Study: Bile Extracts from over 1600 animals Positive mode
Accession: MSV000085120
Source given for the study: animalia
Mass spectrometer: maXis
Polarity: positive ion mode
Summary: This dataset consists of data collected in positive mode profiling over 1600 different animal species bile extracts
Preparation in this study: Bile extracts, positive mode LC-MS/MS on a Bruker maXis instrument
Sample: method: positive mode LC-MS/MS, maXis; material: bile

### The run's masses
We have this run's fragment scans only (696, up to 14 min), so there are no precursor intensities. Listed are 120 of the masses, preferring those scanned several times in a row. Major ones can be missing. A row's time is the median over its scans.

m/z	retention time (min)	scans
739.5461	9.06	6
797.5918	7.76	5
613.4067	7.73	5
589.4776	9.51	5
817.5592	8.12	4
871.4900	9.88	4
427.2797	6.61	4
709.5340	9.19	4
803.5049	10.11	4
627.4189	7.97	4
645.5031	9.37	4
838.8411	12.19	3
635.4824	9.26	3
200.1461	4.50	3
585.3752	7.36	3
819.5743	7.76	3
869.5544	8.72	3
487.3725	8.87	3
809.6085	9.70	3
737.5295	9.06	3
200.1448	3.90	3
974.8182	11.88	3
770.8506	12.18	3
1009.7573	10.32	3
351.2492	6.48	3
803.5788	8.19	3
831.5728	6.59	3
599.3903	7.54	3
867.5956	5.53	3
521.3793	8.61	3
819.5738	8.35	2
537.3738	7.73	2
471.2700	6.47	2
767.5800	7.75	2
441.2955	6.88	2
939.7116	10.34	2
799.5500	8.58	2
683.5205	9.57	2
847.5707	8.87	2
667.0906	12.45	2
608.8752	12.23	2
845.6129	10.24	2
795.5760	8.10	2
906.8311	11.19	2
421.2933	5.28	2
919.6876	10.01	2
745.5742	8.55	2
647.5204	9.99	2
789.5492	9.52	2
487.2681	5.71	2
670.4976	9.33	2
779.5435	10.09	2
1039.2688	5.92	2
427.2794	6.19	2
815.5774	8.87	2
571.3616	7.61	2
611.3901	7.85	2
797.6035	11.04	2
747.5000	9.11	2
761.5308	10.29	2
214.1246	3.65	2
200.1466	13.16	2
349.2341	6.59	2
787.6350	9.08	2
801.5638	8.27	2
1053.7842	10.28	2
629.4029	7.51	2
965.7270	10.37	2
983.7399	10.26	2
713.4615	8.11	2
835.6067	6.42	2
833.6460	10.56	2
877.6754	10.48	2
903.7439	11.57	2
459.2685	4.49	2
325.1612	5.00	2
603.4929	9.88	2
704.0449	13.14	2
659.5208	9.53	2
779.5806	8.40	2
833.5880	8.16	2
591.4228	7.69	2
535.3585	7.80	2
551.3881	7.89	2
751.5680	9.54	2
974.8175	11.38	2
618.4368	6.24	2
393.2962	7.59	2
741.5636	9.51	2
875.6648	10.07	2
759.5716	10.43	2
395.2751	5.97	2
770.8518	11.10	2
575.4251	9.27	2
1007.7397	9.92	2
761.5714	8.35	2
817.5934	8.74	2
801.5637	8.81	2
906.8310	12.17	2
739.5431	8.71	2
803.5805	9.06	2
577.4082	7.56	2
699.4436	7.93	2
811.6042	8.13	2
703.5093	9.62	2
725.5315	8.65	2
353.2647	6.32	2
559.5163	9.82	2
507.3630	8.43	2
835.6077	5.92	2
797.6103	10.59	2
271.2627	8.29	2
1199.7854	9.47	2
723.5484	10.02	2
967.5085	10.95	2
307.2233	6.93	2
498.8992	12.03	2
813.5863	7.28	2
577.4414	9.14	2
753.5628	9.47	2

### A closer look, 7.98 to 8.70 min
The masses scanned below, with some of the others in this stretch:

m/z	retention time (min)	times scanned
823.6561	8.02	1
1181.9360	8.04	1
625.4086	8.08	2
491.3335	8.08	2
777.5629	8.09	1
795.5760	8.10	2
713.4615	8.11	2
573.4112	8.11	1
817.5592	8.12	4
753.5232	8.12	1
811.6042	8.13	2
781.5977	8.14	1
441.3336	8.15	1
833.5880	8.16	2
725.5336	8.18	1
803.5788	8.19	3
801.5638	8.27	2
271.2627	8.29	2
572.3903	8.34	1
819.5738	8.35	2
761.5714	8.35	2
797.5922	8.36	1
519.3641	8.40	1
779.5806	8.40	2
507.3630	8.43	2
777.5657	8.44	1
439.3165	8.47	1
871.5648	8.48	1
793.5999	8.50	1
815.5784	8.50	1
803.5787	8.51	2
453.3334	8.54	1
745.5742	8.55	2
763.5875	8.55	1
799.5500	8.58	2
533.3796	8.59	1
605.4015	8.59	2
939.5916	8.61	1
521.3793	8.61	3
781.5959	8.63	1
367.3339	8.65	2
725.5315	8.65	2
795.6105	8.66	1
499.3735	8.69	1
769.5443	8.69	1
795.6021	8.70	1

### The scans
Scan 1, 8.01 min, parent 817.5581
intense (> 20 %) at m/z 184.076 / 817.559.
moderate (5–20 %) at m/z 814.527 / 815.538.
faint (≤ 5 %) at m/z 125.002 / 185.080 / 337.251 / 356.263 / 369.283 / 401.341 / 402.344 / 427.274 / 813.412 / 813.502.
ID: Ion formula probably C47H79NO8P+.

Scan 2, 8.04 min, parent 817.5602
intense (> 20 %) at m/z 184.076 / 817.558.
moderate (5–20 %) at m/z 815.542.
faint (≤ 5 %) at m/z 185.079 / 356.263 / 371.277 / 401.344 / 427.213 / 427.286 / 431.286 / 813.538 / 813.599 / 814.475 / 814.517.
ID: Ion formula probably C47H79NO8P+.

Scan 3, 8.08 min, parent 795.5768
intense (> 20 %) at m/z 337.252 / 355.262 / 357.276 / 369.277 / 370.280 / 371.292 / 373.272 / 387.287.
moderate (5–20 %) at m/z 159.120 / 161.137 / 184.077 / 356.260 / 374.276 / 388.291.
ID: Ion formula probably C45H81NO8P+.

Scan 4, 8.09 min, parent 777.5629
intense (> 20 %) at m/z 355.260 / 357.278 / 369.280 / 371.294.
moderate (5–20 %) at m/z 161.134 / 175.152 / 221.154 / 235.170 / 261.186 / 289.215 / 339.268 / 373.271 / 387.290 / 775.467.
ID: Unassigned.

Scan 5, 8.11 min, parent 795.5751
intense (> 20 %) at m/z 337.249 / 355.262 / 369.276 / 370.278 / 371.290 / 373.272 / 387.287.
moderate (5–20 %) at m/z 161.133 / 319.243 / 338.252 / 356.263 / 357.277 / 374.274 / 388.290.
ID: Ion formula probably C45H81NO8P+. What was isolated is the M+1 isotope of that ion.

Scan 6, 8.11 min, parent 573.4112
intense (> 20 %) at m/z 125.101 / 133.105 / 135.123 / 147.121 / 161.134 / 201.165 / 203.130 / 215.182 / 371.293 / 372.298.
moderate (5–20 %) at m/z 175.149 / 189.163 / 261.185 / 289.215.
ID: Ion formula probably C35H57O6+. Some main peaks are unassigned, so the spectrum may be mixed.

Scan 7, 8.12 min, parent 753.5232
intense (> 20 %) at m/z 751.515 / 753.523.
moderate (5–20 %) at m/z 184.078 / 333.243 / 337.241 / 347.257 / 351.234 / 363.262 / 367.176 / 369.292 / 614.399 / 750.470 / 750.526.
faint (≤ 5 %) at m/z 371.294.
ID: Ion formula probably C41H74N2O8P+. Another ion of the same compound would help confirm this.

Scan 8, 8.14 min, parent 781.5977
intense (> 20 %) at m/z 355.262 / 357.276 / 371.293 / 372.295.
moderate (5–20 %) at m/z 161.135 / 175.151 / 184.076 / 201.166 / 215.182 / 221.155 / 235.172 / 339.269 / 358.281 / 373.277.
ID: Ion C49H81O7+, likely [M+H]+ of C49H80O7; structure open. Likely class: Steroids and steroid derivatives.
Peak assignments: 371.293 C25H39O2+; 357.276 C24H37O2+; 355.262 C24H35O2+; 339.269 C24H35O+; 221.155 C14H21O2+
Candidates for C49H80O7 [M+H]+, with the chance of each: COC(=O)CCC(C)C1CCC2C3C(O)CC4CC(OC(=O)CCC(C)C5CCC6C7C(O)CC8CC(O)CCC8(C)C7CCC56C)CCC4(C)C3CCC12C (in silico) (0.07); CCCC(C)C1CCC2C3C(C(=O)OC4CCC5(C)C(CCC6C5CC(O)C5(C)C(C(C)CCC(=O)O)CCC65)C4)CC4CC(O)CCC4(C)C3CC(O)C12C (0.04); CC(CCC(=O)OC1CCC2(C)C(C1)CC(O)C1C2CCC2(C)C1CCC2(C)C(C)CCC(=O)O)C1CCC2C3C(O)CC4CC(O)CCC4(C)C3CCC12C (0.03); not listed (0.86)

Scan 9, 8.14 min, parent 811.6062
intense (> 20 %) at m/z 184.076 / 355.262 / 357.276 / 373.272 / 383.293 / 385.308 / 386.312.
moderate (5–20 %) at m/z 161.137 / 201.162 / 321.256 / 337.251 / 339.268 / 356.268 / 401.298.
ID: Tentatively the lipid PC 38:4 (C46H84NO8P, [M+H]+). What was isolated is the M+1 isotope of that ion.

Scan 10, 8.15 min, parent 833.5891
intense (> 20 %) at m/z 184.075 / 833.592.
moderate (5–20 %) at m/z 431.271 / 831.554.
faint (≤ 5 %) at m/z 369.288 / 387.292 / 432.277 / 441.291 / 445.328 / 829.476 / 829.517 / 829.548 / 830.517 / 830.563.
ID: Lipid PC 40:7 (C48H82NO8P, [M+H]+); chains and positions are not fixed. What was isolated is the M+1 isotope of that ion.

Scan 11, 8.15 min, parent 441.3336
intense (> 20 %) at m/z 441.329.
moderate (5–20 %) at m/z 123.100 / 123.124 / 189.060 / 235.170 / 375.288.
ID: Ion C27H46NaO3+, likely [M+Na]+ of C27H46O3; structure open. Likely class: Steroids and steroid derivatives. Another ion of the same compound would help confirm this.
Peak assignments: 441.329 C27H46NaO3+ (precursor); 235.170 C15H23O2+

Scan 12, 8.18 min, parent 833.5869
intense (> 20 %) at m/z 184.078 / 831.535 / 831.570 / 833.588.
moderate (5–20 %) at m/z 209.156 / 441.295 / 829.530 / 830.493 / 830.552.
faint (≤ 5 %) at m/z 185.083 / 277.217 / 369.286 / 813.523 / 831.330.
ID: Composition C48H83NO8P+; not identified further. What was isolated is the M+1 isotope of that ion.

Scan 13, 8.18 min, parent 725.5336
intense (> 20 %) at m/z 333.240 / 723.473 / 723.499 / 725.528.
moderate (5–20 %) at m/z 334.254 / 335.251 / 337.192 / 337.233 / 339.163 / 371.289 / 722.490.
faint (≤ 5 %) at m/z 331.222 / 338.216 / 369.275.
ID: Probably SM 34:2;O2, C39H77N2O6P, as [M+Na]+. What was isolated is the M+2 isotope of that ion.

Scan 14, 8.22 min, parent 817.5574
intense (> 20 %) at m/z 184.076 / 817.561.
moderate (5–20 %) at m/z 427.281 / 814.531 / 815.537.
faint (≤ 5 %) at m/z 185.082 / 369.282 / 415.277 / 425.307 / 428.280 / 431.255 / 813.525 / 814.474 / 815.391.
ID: Ion formula probably C47H79NO8P+.

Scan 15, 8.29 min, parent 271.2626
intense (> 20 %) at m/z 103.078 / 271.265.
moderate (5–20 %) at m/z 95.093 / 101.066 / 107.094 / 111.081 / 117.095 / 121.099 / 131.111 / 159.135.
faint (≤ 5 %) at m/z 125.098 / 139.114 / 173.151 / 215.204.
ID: Composition C17H35O2+; not identified further.

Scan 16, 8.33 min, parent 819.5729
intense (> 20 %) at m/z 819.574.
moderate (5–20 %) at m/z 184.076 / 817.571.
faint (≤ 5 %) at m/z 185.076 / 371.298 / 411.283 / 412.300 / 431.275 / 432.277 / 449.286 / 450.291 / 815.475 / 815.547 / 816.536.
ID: Ion formula probably C45H82NNaO8P+. What was isolated is the M+1 isotope of that ion.

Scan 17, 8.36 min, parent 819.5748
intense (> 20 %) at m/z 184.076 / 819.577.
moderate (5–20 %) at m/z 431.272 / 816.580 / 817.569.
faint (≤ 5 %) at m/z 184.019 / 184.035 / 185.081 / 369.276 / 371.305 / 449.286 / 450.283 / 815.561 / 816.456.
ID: Ion formula probably C45H82NNaO8P+. What was isolated is the M+1 isotope of that ion.

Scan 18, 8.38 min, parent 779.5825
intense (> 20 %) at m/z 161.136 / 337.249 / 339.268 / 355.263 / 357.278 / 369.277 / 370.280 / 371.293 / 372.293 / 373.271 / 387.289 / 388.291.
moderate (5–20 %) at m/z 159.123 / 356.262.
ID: Ion formula probably C49H79O7+.
Peak assignments: 387.289 C25H39O3+; 373.271 C24H37O3+; 371.293 C25H39O2+; 369.277 C25H37O2+; 357.278 C24H37O2+; 355.263 C24H35O2+; 339.268 C24H35O+; 337.249 C24H33O+

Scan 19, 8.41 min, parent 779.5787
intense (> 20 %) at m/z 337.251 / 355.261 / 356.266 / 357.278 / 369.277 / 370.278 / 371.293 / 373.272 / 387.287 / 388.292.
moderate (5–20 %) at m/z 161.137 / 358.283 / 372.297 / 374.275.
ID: Ion formula probably C49H79O7+.
Peak assignments: 387.287 C25H39O3+; 373.272 C24H37O3+; 371.293 C25H39O2+; 369.277 C25H37O2+; 357.278 C24H37O2+; 355.261 C24H35O2+; 337.251 C24H33O+

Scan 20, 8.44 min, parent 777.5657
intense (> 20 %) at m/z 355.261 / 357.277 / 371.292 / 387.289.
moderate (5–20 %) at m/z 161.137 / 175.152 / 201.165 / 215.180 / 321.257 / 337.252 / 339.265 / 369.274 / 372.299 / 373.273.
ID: Ion formula probably C45H79NO7P+. What was isolated is the M+1 isotope of that ion.

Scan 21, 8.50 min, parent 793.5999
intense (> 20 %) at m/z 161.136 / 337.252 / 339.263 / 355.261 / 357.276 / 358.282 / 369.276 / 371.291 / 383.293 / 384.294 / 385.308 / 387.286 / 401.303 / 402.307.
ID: Ion formula probably C50H81O7+.
Peak assignments: 401.303 C26H41O3+; 387.286 C25H39O3+; 385.308 C26H41O2+; 383.293 C26H39O2+; 371.291 C25H39O2+; 369.276 C25H37O2+; 357.276 C24H37O2+; 355.261 C24H35O2+; 337.252 C24H33O+
Candidates for C50H80O7 [M+H]+, with the chance of each: COC(=O)CCC(C)C1CCC2C3CCC4=CC(OC5CCC6(C)C(CCC7C6CC(O)C6(C)C(C(C)CCC(=O)OC)CCC76)C5)CCC4(C)C3CC(O)C12C (0.36); not listed (0.64)

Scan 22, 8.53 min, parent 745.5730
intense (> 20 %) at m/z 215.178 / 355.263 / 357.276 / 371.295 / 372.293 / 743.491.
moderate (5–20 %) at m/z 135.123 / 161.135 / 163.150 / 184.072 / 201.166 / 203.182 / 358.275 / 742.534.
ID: Composition C49H77O5+; not identified further.
Peak assignments: 371.295 C25H39O2+; 357.276 C24H37O2+; 355.263 C24H35O2+; 215.178 C16H23+

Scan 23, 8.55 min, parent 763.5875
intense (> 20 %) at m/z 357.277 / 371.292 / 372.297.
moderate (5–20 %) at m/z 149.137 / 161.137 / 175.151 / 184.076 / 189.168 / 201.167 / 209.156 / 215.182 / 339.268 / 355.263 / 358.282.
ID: Ion formula probably C49H79O6+. Another ion of the same compound would help confirm this.
Peak assignments: 371.292 C25H39O2+; 357.277 C24H37O2+; 355.263 C24H35O2+; 339.268 C24H35O+

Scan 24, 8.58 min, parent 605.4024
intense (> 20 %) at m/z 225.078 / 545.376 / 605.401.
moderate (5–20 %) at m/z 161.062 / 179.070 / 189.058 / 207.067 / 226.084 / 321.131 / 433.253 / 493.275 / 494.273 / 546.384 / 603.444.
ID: Ion formula probably C33H58NaO8+.

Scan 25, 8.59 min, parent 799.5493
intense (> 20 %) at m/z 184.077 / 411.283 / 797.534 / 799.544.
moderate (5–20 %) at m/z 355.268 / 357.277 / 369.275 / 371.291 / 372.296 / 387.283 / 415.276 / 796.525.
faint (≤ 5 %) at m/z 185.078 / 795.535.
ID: Ion formula probably C45H78NNaO7P+. What was isolated is the M+1 isotope of that ion.

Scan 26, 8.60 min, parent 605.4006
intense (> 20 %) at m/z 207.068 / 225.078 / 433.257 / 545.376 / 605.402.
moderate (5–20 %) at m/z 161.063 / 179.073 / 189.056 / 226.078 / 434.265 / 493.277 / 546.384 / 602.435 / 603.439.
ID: Ion formula probably C33H58NaO8+.

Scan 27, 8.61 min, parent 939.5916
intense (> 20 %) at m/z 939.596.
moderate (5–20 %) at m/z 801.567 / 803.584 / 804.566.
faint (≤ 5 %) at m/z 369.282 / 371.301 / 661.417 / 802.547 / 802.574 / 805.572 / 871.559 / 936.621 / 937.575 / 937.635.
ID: Ion formula probably C51H88O13P+. This scan alone may not settle the call.

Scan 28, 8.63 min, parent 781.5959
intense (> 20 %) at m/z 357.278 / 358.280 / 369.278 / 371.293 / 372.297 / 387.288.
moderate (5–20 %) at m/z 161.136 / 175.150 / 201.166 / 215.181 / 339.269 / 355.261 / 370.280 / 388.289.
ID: Ion C49H81O7+, likely [M+H]+ of C49H80O7; structure open. Likely class: Steroids and steroid derivatives.
Peak assignments: 387.288 C25H39O3+; 371.293 C25H39O2+; 369.278 C25H37O2+; 357.278 C24H37O2+; 355.261 C24H35O2+; 339.269 C24H35O+; 215.181 C16H23+
Candidates for C49H80O7 [M+H]+, with the chance of each: COC(=O)CCC(C)C1CCC2C3C(O)CC4CC(OC(=O)CCC(C)C5CCC6C7C(O)CC8CC(O)CCC8(C)C7CCC56C)CCC4(C)C3CCC12C (in silico) (0.07); CCCC(C)C1CCC2C3C(C(=O)OC4CCC5(C)C(CCC6C5CC(O)C5(C)C(C(C)CCC(=O)O)CCC65)C4)CC4CC(O)CCC4(C)C3CC(O)C12C (0.04); CC(CCC(=O)OC1CCC2(C)C(C1)CC(O)C1C2CCC2(C)C1CCC2(C)C(C)CCC(=O)O)C1CCC2C3C(O)CC4CC(O)CCC4(C)C3CCC12C (0.03); not listed (0.86)

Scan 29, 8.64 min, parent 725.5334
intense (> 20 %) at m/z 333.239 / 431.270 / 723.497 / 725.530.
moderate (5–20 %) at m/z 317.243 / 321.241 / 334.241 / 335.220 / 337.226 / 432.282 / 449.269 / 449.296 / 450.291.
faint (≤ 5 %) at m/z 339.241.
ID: Probably SM 34:2;O2, C39H77N2O6P, as [M+Na]+. What was isolated is the M+2 isotope of that ion.

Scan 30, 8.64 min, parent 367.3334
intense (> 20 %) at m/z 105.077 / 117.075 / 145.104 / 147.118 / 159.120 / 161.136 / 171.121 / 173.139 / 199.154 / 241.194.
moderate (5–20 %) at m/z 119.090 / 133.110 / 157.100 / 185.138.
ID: Ion formula probably C27H43+. This scan alone may not settle the call. Some main peaks are unassigned, so the spectrum may be mixed.

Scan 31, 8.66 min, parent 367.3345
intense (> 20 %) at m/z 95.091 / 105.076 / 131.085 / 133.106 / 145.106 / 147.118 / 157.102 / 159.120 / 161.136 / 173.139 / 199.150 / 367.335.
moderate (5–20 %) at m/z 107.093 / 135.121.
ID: Ion formula probably C27H43+. Some main peaks are unassigned, so the spectrum may be mixed.

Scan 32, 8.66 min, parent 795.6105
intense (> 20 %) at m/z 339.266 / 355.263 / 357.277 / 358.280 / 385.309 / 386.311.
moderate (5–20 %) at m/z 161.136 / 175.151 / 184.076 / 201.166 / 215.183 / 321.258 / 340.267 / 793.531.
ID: Composition C50H83O7+; not identified further. Likely class: Steroids and steroid derivatives.
Peak assignments: 385.309 C26H41O2+; 357.277 C24H37O2+; 355.263 C24H35O2+; 339.266 C24H35O+; 321.258 C24H33+
Candidates for C50H82O7 [M+H]+, with the chance of each: CCC1C(O)C2C3CCC(C(C)CCC(=O)OC4CCC5(C)C(C4)CC(O)C4C5CCC5(C)C(C(C)CCC(=O)O)CCC45)C3(C)CCC2C2(C)CCC(O)CC12 (in silico) (0.07); CC1CC2CC(O)CCC2(C)C2CC(O)C3(C)C(C(C)CCCC(=O)OC4CCC5(C)C(C4)CC(O)C4C5CCC5(C)C(C(C)CCC(=O)O)CCC45)CCC3C12 (0.04); COC(OC(=O)CCC(C)C1CCC2C3CCC4CC(O)CCC4(C)C3CCC12C)OC(=O)CCC(C)C1CCC2C3CCC4CC(O)CCC4(C)C3CCC12C (0.04); not listed (0.85)

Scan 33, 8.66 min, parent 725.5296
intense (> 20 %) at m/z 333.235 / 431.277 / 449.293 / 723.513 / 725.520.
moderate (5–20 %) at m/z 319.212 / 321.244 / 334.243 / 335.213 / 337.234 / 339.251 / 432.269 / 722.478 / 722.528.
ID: Ion formula probably C39H77N2NaO6P+. What was isolated is the M+2 isotope of that ion.

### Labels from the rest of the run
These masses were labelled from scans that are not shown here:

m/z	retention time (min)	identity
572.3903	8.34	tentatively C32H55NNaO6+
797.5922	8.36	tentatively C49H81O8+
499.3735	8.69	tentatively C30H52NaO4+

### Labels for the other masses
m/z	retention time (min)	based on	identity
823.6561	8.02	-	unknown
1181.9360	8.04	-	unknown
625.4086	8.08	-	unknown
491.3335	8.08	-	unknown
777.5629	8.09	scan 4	unknown
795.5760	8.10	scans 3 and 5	perhaps an isotope peak of C45H81NO8P+
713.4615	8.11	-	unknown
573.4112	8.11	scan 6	tentatively C35H57O6+ (the spectrum may be mixed)
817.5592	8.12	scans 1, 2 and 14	perhaps an isotope peak of C47H79NO8P+
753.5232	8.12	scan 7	tentatively C41H74N2O8P+
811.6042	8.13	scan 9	perhaps an isotope peak of C46H85NO8P+
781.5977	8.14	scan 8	probably C49H80O7 [M+H]+
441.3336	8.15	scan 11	probably C27H46O3 [M+Na]+
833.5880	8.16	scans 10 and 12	perhaps an isotope peak of C48H83NO8P+
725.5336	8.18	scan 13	perhaps an isotope peak of C39H77N2NaO6P+
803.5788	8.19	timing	probably [M+Na]+ of the molecule that gives 781.5977 (C49H80O7)
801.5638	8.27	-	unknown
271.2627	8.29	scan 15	probably C17H35O2+
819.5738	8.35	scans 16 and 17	perhaps an isotope peak of C45H82NNaO8P+
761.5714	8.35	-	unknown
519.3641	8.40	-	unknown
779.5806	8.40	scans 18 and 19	tentatively C49H79O7+
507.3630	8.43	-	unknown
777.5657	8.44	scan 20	perhaps an isotope peak of C45H79NO7P+
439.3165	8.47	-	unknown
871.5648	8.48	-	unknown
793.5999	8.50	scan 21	tentatively C50H81O7+
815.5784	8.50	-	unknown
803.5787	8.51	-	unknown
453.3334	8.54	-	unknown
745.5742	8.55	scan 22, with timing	probably [M+H-2H2O]+ of the molecule that gives 781.5959 (C49H80O7)
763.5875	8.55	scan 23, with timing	probably [M+H-H2O]+ of the molecule that gives 781.5959 (C49H80O7)
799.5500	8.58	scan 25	perhaps an isotope peak of C45H78NNaO7P+
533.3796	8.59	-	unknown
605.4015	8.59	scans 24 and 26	tentatively C33H58NaO8+
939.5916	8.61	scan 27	tentatively C51H88O13P+
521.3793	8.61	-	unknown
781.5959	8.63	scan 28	probably C49H80O7 [M+H]+
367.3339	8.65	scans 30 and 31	tentatively C27H43+ (the spectrum may be mixed)
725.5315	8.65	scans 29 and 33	perhaps an isotope peak of C39H77N2NaO6P+
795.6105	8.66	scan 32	C50H83O7+
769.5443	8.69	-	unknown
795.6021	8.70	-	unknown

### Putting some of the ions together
- At 8.14 min, 2 masses probably come from one molecule, C49H80O7: 781.5977 [M+H]+ and 803.5788 [M+Na]+.
- At 8.63 min, 3 masses probably come from one molecule, C49H80O7: 781.5959 [M+H]+, 763.5875 [M+H-H2O]+ and 745.5742 [M+H-2H2O]+.